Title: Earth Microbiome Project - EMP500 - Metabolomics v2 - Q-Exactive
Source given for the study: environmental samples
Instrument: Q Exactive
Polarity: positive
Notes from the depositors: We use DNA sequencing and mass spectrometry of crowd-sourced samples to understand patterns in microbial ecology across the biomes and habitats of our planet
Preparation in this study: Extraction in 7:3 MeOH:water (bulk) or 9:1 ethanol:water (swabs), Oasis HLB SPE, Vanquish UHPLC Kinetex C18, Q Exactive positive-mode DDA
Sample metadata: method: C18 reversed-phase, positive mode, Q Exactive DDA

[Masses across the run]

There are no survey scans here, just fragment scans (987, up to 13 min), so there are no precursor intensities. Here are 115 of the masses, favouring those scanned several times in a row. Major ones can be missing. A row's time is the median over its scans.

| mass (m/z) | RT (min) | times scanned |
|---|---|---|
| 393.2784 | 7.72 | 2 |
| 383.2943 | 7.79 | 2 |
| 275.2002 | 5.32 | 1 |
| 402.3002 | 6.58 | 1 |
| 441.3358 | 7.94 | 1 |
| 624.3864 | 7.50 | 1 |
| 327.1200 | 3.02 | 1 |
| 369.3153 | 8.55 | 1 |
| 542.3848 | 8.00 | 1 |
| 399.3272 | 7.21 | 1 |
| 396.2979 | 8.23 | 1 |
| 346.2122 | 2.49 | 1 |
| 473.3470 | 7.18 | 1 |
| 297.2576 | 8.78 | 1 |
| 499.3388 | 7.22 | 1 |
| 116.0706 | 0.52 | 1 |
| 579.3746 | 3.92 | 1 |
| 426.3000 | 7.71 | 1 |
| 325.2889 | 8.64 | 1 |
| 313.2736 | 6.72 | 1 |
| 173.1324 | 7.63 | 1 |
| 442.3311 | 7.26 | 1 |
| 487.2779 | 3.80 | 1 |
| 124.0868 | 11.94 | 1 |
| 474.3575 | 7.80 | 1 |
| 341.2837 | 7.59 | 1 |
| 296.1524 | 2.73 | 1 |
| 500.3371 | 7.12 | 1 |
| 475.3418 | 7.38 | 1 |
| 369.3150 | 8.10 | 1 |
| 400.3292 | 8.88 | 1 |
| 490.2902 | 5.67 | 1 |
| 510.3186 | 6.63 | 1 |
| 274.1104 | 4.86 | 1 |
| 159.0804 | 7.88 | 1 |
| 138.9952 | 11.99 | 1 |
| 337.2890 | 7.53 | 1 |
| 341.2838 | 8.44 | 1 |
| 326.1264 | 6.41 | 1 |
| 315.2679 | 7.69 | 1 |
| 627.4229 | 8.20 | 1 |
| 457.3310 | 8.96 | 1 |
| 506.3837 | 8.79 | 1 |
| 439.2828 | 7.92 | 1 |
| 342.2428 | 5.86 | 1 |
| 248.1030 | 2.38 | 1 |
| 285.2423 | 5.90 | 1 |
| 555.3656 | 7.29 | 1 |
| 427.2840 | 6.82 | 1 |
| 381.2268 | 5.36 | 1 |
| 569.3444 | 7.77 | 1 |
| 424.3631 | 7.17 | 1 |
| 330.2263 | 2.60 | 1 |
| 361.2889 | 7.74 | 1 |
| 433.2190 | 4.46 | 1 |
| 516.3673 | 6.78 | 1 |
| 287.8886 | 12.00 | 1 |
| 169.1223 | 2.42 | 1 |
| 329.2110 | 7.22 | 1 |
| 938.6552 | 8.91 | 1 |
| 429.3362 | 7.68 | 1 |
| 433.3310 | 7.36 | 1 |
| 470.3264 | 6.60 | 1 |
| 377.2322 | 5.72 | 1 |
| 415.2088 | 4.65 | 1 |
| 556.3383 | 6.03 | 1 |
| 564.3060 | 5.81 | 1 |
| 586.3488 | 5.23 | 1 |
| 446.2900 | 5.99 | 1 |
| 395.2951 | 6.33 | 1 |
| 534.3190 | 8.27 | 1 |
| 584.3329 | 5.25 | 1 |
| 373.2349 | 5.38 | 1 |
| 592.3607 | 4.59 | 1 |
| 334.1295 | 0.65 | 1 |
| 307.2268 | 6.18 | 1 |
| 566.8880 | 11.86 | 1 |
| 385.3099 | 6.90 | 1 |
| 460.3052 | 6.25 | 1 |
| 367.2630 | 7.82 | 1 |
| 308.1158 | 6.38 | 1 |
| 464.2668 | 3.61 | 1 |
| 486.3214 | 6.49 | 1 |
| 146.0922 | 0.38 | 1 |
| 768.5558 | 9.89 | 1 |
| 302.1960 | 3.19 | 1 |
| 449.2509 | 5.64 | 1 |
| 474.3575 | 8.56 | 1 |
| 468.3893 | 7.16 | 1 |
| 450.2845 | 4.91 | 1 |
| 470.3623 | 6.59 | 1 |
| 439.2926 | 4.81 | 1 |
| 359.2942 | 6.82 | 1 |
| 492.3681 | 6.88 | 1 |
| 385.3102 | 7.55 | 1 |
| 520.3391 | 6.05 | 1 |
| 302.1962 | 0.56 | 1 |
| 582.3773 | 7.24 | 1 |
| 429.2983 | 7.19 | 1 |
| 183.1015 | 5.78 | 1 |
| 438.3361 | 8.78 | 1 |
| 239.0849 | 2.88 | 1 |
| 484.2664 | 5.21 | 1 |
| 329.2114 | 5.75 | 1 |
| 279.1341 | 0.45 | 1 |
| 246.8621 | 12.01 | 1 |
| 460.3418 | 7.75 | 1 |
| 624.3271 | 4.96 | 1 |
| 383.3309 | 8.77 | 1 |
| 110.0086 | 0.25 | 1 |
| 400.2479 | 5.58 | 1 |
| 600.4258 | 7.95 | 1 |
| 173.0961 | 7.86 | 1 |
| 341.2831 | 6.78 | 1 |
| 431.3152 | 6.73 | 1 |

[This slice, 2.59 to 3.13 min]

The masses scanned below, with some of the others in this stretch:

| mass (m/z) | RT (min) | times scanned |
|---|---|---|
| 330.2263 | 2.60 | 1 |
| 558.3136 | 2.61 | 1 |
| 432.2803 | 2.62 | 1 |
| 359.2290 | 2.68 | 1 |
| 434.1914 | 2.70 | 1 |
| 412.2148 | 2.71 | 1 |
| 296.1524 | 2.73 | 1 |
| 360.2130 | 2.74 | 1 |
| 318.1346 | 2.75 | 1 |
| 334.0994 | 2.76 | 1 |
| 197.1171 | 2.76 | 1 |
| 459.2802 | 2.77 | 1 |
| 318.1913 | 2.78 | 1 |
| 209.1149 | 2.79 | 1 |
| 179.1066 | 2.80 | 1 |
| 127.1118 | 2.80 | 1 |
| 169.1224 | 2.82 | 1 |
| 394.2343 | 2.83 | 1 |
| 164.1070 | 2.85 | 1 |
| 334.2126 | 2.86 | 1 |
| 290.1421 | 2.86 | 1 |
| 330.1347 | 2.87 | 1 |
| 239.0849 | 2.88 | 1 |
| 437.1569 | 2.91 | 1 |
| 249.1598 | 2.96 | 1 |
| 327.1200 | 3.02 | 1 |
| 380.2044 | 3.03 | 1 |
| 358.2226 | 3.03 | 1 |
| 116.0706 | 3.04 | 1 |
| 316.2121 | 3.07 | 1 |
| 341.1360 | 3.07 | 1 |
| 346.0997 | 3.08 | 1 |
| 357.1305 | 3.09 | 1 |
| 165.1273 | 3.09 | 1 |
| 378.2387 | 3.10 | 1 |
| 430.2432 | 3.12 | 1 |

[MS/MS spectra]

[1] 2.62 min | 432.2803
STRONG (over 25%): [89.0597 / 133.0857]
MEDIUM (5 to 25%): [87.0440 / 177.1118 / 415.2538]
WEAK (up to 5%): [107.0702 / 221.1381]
[M+NH4]+ of C18H38O10, probably Nonaethylene glycol, OCCOCCOCCOCCOCCOCCOCCOCCOCCO. Confidence 0.88.
Possible structures for C18H38O10 [M+NH4]+ (probability):
  Nonaethylene glycol, OCCOCCOCCOCCOCCOCCOCCOCCOCCO (88%)
  not listed (12%)
Peak formulas, by exact mass:
  87.0440: C4H7O2+
  89.0597: C4H9O2+
  177.1118: C8H17O4+
  415.2538: C18H39O10+ (NH3 lost)

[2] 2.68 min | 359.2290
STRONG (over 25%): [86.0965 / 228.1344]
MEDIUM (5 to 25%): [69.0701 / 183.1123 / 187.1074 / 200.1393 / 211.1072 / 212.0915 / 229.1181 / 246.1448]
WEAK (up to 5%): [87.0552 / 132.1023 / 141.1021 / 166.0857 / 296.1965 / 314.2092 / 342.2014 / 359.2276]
[M+H]+ of C16H30N4O5; a weak lead is Leu-Asn-Ile, CCC(C)C(NC(=O)C(CC(N)=O)NC(=O)C(N)CC(C)C)C(=O)O or something close to it. Confidence 0.52.
Possible structures for C16H30N4O5 [M+H]+ (probability):
  Leu-Asn-Ile, CCC(C)C(NC(=O)C(CC(N)=O)NC(=O)C(N)CC(C)C)C(=O)O (17%)
  Ile-Asn-Ile, CCC(C)C(N)C(=O)NC(CC(N)=O)C(=O)NC(C(=O)O)C(C)CC (12%)
  Ile-Asn-Leu, CCC(C)C(N)C(=O)NC(CC(N)=O)C(=O)NC(CC(C)C)C(=O)O (7%)
  Leu-Asn-Leu, CC(C)CC(N)C(=O)NC(CC(N)=O)C(=O)NC(CC(C)C)C(=O)O (6%)
  not listed (58%)
Peak formulas, by exact mass:
  69.0701: C5H9+
  86.0965: C5H12N+
  141.1021: C7H13N2O+
  183.1123: C9H15N2O2+ (C7H16N2O3 lost)
  187.1074: C8H15N2O3+ (C8H16N2O2 lost)
  200.1393: C9H18N3O2+ (C7H13NO3 lost)
  211.1072: C10H15N2O3+ (C6H16N2O2 lost)
  212.0915: C10H14NO4+ (C6H17N3O lost)
  228.1344: C10H18N3O3+ (C6H13NO2 lost)
  229.1181: C10H17N2O4+ (C6H14N2O lost)
  246.1448: C10H20N3O4+ (C6H11NO lost)
  296.1965: C15H26N3O3+ (CH5NO2 lost)
  359.2276: C16H31N4O5+ (precursor)

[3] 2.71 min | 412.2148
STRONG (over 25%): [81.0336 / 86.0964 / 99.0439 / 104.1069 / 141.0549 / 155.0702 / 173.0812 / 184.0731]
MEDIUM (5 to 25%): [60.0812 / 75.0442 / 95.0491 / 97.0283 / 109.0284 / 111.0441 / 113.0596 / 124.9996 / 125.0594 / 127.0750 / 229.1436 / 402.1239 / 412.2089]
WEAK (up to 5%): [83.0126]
Candidate ion formulas, none certain: C21H34NO5S+, score 0.84. If right, neutral C21H33NO5S, [M+H]+. Assuming C21H34NO5S+: assigned ions: 229.1436 C12H21O4+, 173.0812 C8H13O4+, 155.0702 C8H11O3+, 141.0549 C7H9O3+, 127.0750 C7H11O2+, 125.0594 C7H9O2+, 113.0596 C6H9O2+, 111.0441 C6H7O2+, 109.0284 C6H5O2+, 104.1069 C5H14NO+, 99.0439 C5H7O2+, 97.0283 C5H5O2+, 95.0491 C6H7O+, 86.0964 C5H12N+, 83.0126 C4H3O2+, 81.0336 C5H5O+, 75.0442 C3H7O2+, 60.0812 C3H10N+.

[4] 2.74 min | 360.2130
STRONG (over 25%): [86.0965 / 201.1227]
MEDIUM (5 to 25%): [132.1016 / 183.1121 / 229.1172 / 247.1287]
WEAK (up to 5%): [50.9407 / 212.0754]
Ion C16H30N3O6+, likely [M+H]+ of C16H29N3O6; structure open. Confidence 0.98.
Possible structures for C16H29N3O6 [M+H]+ (probability):
  Ile-Asp-Ile, CCC(C)C(N)C(=O)NC(CC(=O)O)C(=O)NC(C(=O)O)C(C)CC (13%)
  Leu-Asp-Ile, CCC(C)C(NC(=O)C(CC(=O)O)NC(=O)C(N)CC(C)C)C(=O)O (8%)
  Ile-Asp-Leu, CCC(C)C(N)C(=O)NC(CC(=O)O)C(=O)NC(CC(C)C)C(=O)O (6%)
  Leu-Asp-Leu, CC(C)CC(N)C(=O)NC(CC(=O)O)C(=O)NC(CC(C)C)C(=O)O (6%)
  not listed (67%)
Peak formulas, by exact mass:
  86.0965: C5H12N+
  132.1016: C6H14NO2+
  183.1121: C9H15N2O2+ (C7H15NO4 lost)
  201.1227: C9H17N2O3+ (C7H13NO3 lost)
  229.1172: C10H17N2O4+ (C6H13NO2 lost)
  247.1287: C10H19N2O5+ (C6H11NO lost)

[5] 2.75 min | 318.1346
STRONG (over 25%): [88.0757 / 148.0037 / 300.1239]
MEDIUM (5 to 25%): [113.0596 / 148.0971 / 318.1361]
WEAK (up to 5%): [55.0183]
Ion C12H25NNaO5S+, likely [M+Na]+ of C12H25NO5S; structure open. Another ion of the same compound would help confirm this. Confidence 0.91.
Peak formulas, by exact mass:
  88.0757: C4H10NO+
  113.0596: C6H9O2+
  148.0971: C6H14NO3+ (C6H11NaO2S lost)
  300.1239: C12H23NNaO4S+ (H2O lost)
  318.1361: C12H25NNaO5S+ (precursor)

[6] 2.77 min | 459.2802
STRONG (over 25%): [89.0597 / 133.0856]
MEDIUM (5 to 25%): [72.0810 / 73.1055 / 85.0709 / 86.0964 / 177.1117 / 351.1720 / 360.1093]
By mass alone: 89.0597 C4H9O2+, 86.0964 C5H12N+, 72.0810 C4H10N+.

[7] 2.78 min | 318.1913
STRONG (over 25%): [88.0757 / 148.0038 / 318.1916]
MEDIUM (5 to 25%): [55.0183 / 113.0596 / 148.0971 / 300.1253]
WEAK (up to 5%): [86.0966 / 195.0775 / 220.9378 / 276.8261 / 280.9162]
Best ion formula, uncertain: C15H28NO6+. Another ion of the same compound would help confirm this. Confidence 0.72.
Peak formulas, by exact mass:
  55.0183: C3H3O+
  113.0596: C6H9O2+
  318.1916: C15H28NO6+ (precursor)

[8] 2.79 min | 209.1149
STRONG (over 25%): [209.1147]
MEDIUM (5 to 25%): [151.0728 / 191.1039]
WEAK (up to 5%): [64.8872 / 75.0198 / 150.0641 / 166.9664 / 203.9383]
Best ion formula, uncertain: C10H18NaO3+. Confidence 0.54.
Peak formulas, by exact mass:
  151.0728: C7H12NaO2+ (C3H6O lost)
  191.1039: C10H16NaO2+ (H2O lost)
  209.1147: C10H18NaO3+ (precursor)

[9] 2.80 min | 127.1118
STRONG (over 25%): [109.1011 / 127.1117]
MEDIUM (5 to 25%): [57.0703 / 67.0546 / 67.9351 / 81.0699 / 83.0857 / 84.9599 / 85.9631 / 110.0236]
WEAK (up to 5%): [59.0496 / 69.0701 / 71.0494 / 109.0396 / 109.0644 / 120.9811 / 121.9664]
Composition C8H15O+; not identified further. Confidence 1.00.
Possible structures (probability):
  sulcatone, CC(=O)CCC=C(C)C as [M+H]+ (10%)
  3,5-dimethylcyclohexanone, CC1CC(=O)CC(C)C1 as [M+H]+ (6%)
  3,3-dimethylcyclohexan-1-one, CC1(C)CCCC(=O)C1 as [M+H]+ (5%)
  1,2,2-trimethylcyclopentane-1,3-diol, CC1(O)CCC(O)C1(C)C as [M+H-H2O]+ (4%)
  3,4,5-trimethylcyclopentane-1,2-diol, CC1C(C)C(O)C(O)C1C as [M+H-H2O]+ (3%)
  not listed (72%)
Peak formulas, by exact mass:
  57.0703: C4H9+ (C4H6O lost)
  59.0496: C3H7O+ (C5H8 lost)
  67.0546: C5H7+ (C3H8O lost)
  69.0701: C5H9+ (C3H6O lost)
  71.0494: C4H7O+ (C4H8 lost)
  81.0699: C6H9+ (C2H6O lost)
  83.0857: C6H11+ (C2H4O lost)
  109.1011: C8H13+ (H2O lost)
  127.1117: C8H15O+ (precursor)

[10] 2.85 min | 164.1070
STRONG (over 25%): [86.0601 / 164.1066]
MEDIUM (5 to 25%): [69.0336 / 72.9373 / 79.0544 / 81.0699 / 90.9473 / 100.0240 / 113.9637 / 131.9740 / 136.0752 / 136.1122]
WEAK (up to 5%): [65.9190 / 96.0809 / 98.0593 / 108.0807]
Composition C10H14NO+; not identified further. Confidence 0.99.
Peak formulas, by exact mass:
  69.0336: C4H5O+ (C6H9N lost)
  79.0544: C6H7+ (C4H7NO lost)
  81.0699: C6H9+ (C4H5NO lost)
  86.0601: C4H8NO+ (C6H6 lost)
  96.0809: C6H10N+ (C4H4O lost)
  98.0593: C5H8NO+ (C5H6 lost)
  108.0807: C7H10N+ (C3H4O lost)
  136.0752: C8H10NO+ (C2H4 lost)
  136.1122: C9H14N+ (CO lost)
  164.1066: C10H14NO+ (precursor)

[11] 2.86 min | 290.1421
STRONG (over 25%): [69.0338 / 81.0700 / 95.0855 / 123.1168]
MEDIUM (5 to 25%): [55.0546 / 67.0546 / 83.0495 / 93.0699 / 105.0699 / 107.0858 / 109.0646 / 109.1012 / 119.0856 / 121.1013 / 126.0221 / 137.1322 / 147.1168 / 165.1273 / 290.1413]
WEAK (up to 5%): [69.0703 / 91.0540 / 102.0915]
Ion C13H24NO4S+, likely [M+H]+ of C13H23NO4S; structure open. Confidence 0.85.
Peak formulas, by exact mass:
  55.0546: C4H7+
  67.0546: C5H7+
  69.0338: C4H5O+
  69.0703: C5H9+
  81.0700: C6H9+
  83.0495: C5H7O+
  93.0699: C7H9+ (C6H15NO4S lost)
  95.0855: C7H11+ (C6H13NO4S lost)
  102.0915: C5H12NO+ (C8H12O3S lost)
  105.0699: C8H9+
  107.0858: C8H11+ (C5H13NO4S lost)
  109.0646: C7H9O+ (C6H15NO3S lost)
  109.1012: C8H13+ (C5H11NO4S lost)
  119.0856: C9H11+
  126.0221: C2H8NO3S+ (C11H16O lost)
  137.1322: C10H17+ (C3H7NO4S lost)
  147.1168: C11H15+
  165.1273: C11H17O+ (C2H7NO3S lost)
  290.1413: C13H24NO4S+ (precursor)

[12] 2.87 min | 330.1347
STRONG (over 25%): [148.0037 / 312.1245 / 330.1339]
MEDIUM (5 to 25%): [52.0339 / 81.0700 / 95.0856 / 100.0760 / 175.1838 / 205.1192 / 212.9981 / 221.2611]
Ion C13H25NNaO5S+, likely [M+Na]+ of C13H25NO5S; structure open. Confidence 0.96.
Peak formulas, by exact mass:
  81.0700: C6H9+
  95.0856: C7H11+
  100.0760: C5H10NO+
  205.1192: C11H18NaO2+ (C2H7NO3S lost)
  312.1245: C13H23NNaO4S+ (H2O lost)
  330.1339: C13H25NNaO5S+ (precursor)

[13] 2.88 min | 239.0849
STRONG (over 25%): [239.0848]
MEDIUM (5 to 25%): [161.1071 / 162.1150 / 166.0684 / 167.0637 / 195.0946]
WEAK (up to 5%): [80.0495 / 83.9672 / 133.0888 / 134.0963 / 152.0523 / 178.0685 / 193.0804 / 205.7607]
Composition C11H15N2O2S+; not identified further. Confidence 0.96.
Peak formulas, by exact mass:
  80.0495: C5H6N+ (C6H9NO2S lost)
  134.0963: C9H12N+ (C2H3NO2S lost)
  152.0523: C8H10NS+ (C3H5NO2 lost)
  161.1071: C10H13N2+ (CH2O2S lost)
  162.1150: C10H14N2+•
  166.0684: C9H12NS+ (C2H3NO2 lost)
  167.0637: C8H11N2S+ (C3H4O2 lost)
  178.0685: C10H12NS+ (CH3NO2 lost)
  195.0946: C10H15N2S+ (CO2 lost)
  239.0848: C11H15N2O2S+ (precursor)

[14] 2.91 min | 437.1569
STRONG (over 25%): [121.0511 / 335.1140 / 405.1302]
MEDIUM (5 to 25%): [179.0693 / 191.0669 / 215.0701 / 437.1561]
Best ion formula, uncertain: C21H21N6O5+. Confidence 0.50.
Peak formulas, by exact mass:
  121.0511: C5H5N4+
  179.0693: C10H11O3+
  215.0701: C13H11O3+
  335.1140: C18H15N4O3+ (C3H6N2O2 lost)
  405.1302: C20H17N6O4+ (CH4O lost)
  437.1561: C21H21N6O5+ (precursor)

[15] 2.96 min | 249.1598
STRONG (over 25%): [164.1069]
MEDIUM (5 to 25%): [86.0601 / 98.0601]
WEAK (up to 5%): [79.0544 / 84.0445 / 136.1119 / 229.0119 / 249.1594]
Ion C14H21N2O2+, likely [M+H]+ of C14H20N2O2; structure open. Confidence 0.84.
Peak formulas, by exact mass:
  79.0544: C6H7+ (C8H14N2O2 lost)
  86.0601: C4H8NO+ (C10H13NO lost)
  98.0601: C5H8NO+ (C9H13NO lost)
  136.1119: C9H14N+ (C5H7NO2 lost)
  164.1069: C10H14NO+ (C4H7NO lost)
  249.1594: C14H21N2O2+ (precursor)

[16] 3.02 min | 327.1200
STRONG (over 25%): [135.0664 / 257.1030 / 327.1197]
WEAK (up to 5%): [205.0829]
Composition C17H20NaO5+; not identified further. Another ion of the same compound would help confirm this.

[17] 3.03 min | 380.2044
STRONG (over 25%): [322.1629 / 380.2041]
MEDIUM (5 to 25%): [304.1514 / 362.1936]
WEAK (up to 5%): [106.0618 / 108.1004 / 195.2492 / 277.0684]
Best ion formula, uncertain: C18H31NNaO6+. Confidence 0.83.
Peak formulas, by exact mass:
  106.0618: C5H9NNa+
  304.1514: C15H23NNaO4+ (C3H8O2 lost)
  322.1629: C15H25NNaO5+ (C3H6O lost)
  362.1936: C18H29NNaO5+ (H2O lost)
  380.2041: C18H31NNaO6+ (precursor)

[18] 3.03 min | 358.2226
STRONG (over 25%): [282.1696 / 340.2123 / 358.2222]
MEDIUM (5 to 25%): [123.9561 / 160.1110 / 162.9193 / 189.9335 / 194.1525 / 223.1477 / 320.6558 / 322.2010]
Best ion formula, uncertain: C18H32NO6+. Confidence 0.60.
Peak formulas, by exact mass:
  223.1477: C17H19+
  282.1696: C15H24NO4+ (C3H8O2 lost)
  322.2010: C18H28NO4+ (2 H2O lost)
  340.2123: C18H30NO5+ (H2O lost)
  358.2222: C18H32NO6+ (precursor)

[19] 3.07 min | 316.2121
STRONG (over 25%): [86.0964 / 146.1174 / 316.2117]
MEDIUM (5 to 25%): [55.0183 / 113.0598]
Ion C16H30NO5+, likely [M+H]+ of C16H29NO5; structure open. This scan alone may not settle the call. Confidence 0.82.
Possible structures for C16H29NO5 [M+H]+ (probability):
  CC(C)CC(NC(=O)CCCCCCCCC(=O)O)C(=O)O (in silico) (8%)
  CCC(C)C(NC(=O)CCCCCCCCC(=O)O)C(=O)O (in silico) (4%)
  not listed (88%)
Peak formulas, by exact mass:
  55.0183: C3H3O+
  86.0964: C5H12N+
  113.0598: C6H9O2+
  146.1174: C7H16NO2+ (C9H14O3 lost)
  316.2117: C16H30NO5+ (precursor)

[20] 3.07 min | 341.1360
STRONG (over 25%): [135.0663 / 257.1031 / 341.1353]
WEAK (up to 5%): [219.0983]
Ion C16H17N6O3+, likely [M+H]+ of C16H16N6O3; structure open. Confidence 0.74.
Possible structures for C16H16N6O3 [M+H]+ (probability):
  clathridimine, CN1C(=N)NC(=Nc2nc(Cc3ccc4c(c3)OCO4)cn2C)C1=O (14%)
  Cc1noc(CNc2ncc(Cc3ccc4c(c3)OCO4)c(N)n2)n1 (in silico) (5%)
  not listed (81%)
Peak formulas, by exact mass:
  135.0663: C6H7N4+
  257.1031: C13H13N4O2+ (C3H4N2O lost)
  341.1353: C16H17N6O3+ (precursor)

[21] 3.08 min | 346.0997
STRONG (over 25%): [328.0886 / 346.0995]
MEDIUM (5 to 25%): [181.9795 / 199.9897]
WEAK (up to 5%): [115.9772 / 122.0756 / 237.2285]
Candidate ion formulas, none certain: C22H17ClNO+, score 0.15. Precursor loses H2O to 328.0886.

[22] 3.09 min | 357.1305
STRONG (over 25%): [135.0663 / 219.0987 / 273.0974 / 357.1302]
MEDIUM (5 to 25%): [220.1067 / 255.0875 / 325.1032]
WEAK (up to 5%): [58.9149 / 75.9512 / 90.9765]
Candidate ion formulas, none certain: C16H17N6O4+, score 0.50. Precursor loses CH4O to 325.1032. By mass alone: 135.0663 C6H7N4+.

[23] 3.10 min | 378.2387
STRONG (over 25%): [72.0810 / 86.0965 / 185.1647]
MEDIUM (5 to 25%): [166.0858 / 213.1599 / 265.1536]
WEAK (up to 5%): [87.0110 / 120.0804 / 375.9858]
Ion C20H32N3O4+, likely [M+H]+ of C20H31N3O4; structure open. Confidence 1.00.
Possible structures for C20H31N3O4 [M+H]+ (probability):
  Ile-Val-Phe, CCC(C)C(N)C(=O)NC(C(=O)NC(Cc1ccccc1)C(=O)O)C(C)C (44%)
  Leu-Val-Phe, CC(C)CC(N)C(=O)NC(C(=O)NC(Cc1ccccc1)C(=O)O)C(C)C (4%)
  Val-Ile-Phe, CCC(C)C(NC(=O)C(N)C(C)C)C(=O)NC(Cc1ccccc1)C(=O)O (3%)
  not listed (49%)
Peak formulas, by exact mass:
  72.0810: C4H10N+
  86.0965: C5H12N+
  166.0858: C9H12NO2+
  185.1647: C10H21N2O+ (C10H11NO3 lost)
  213.1599: C11H21N2O2+ (C9H11NO2 lost)
  265.1536: C14H21N2O3+ (C6H11NO lost)

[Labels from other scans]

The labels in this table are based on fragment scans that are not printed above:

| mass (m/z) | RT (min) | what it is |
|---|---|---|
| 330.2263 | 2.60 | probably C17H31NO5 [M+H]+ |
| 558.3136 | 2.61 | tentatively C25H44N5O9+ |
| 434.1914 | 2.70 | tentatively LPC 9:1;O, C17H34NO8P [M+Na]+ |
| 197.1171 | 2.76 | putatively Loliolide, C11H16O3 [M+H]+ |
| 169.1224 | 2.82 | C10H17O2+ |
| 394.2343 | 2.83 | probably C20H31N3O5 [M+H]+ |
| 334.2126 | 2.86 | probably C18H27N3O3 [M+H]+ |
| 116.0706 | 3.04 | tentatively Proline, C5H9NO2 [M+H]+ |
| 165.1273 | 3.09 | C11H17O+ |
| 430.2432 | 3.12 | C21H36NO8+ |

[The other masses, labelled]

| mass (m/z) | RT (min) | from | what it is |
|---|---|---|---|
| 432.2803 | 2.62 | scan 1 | likely Nonaethylene glycol, C18H38O10 [M+NH4]+, usually a lab contaminant |
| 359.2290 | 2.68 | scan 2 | tentatively Leu-Asn-Ile or an isomer, C16H30N4O5 [M+H]+ |
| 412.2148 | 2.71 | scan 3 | not assigned |
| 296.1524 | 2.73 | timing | probably [M+H]+ of the molecule that gives 318.1346 (C12H25NO5S) |
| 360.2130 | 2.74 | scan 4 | probably C16H29N3O6 [M+H]+ |
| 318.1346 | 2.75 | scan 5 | probably C12H25NO5S [M+Na]+ |
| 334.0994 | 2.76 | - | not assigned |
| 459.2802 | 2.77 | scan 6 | not assigned |
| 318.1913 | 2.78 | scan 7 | tentatively C15H28NO6+ |
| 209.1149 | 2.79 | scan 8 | tentatively C10H18NaO3+ |
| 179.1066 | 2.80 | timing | probably [M+H-H2O]+ of the molecule that gives 197.1171 (putatively Loliolide) |
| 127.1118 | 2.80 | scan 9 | C8H15O+ |
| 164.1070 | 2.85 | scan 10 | C10H14NO+ |
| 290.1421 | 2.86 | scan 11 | probably C13H23NO4S [M+H]+ |
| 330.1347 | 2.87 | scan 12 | probably C13H25NO5S [M+Na]+ |
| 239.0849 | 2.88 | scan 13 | C11H15N2O2S+ |
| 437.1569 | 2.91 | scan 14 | tentatively C21H21N6O5+ |
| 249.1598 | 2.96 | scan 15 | probably C14H20N2O2 [M+H]+ |
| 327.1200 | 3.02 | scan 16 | probably C17H20NaO5+ |
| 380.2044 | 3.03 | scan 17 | tentatively C18H31NNaO6+ |
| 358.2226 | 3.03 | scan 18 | tentatively C18H32NO6+ |
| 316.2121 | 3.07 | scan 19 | probably C16H29NO5 [M+H]+ |
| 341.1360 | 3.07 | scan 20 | probably C16H16N6O3 [M+H]+ |
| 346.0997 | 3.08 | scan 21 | not assigned |
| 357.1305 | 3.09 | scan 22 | not assigned |
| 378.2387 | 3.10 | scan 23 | probably C20H31N3O4 [M+H]+ |

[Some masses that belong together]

- At 2.75 min, 2 masses probably come from one molecule, C12H25NO5S: 318.1346 [M+Na]+ and 296.1524 [M+H]+.
- At 2.76 min, 2 masses probably come from one molecule, putatively Loliolide (C11H16O3): 197.1171 [M+H]+ and 179.1066 [M+H-H2O]+.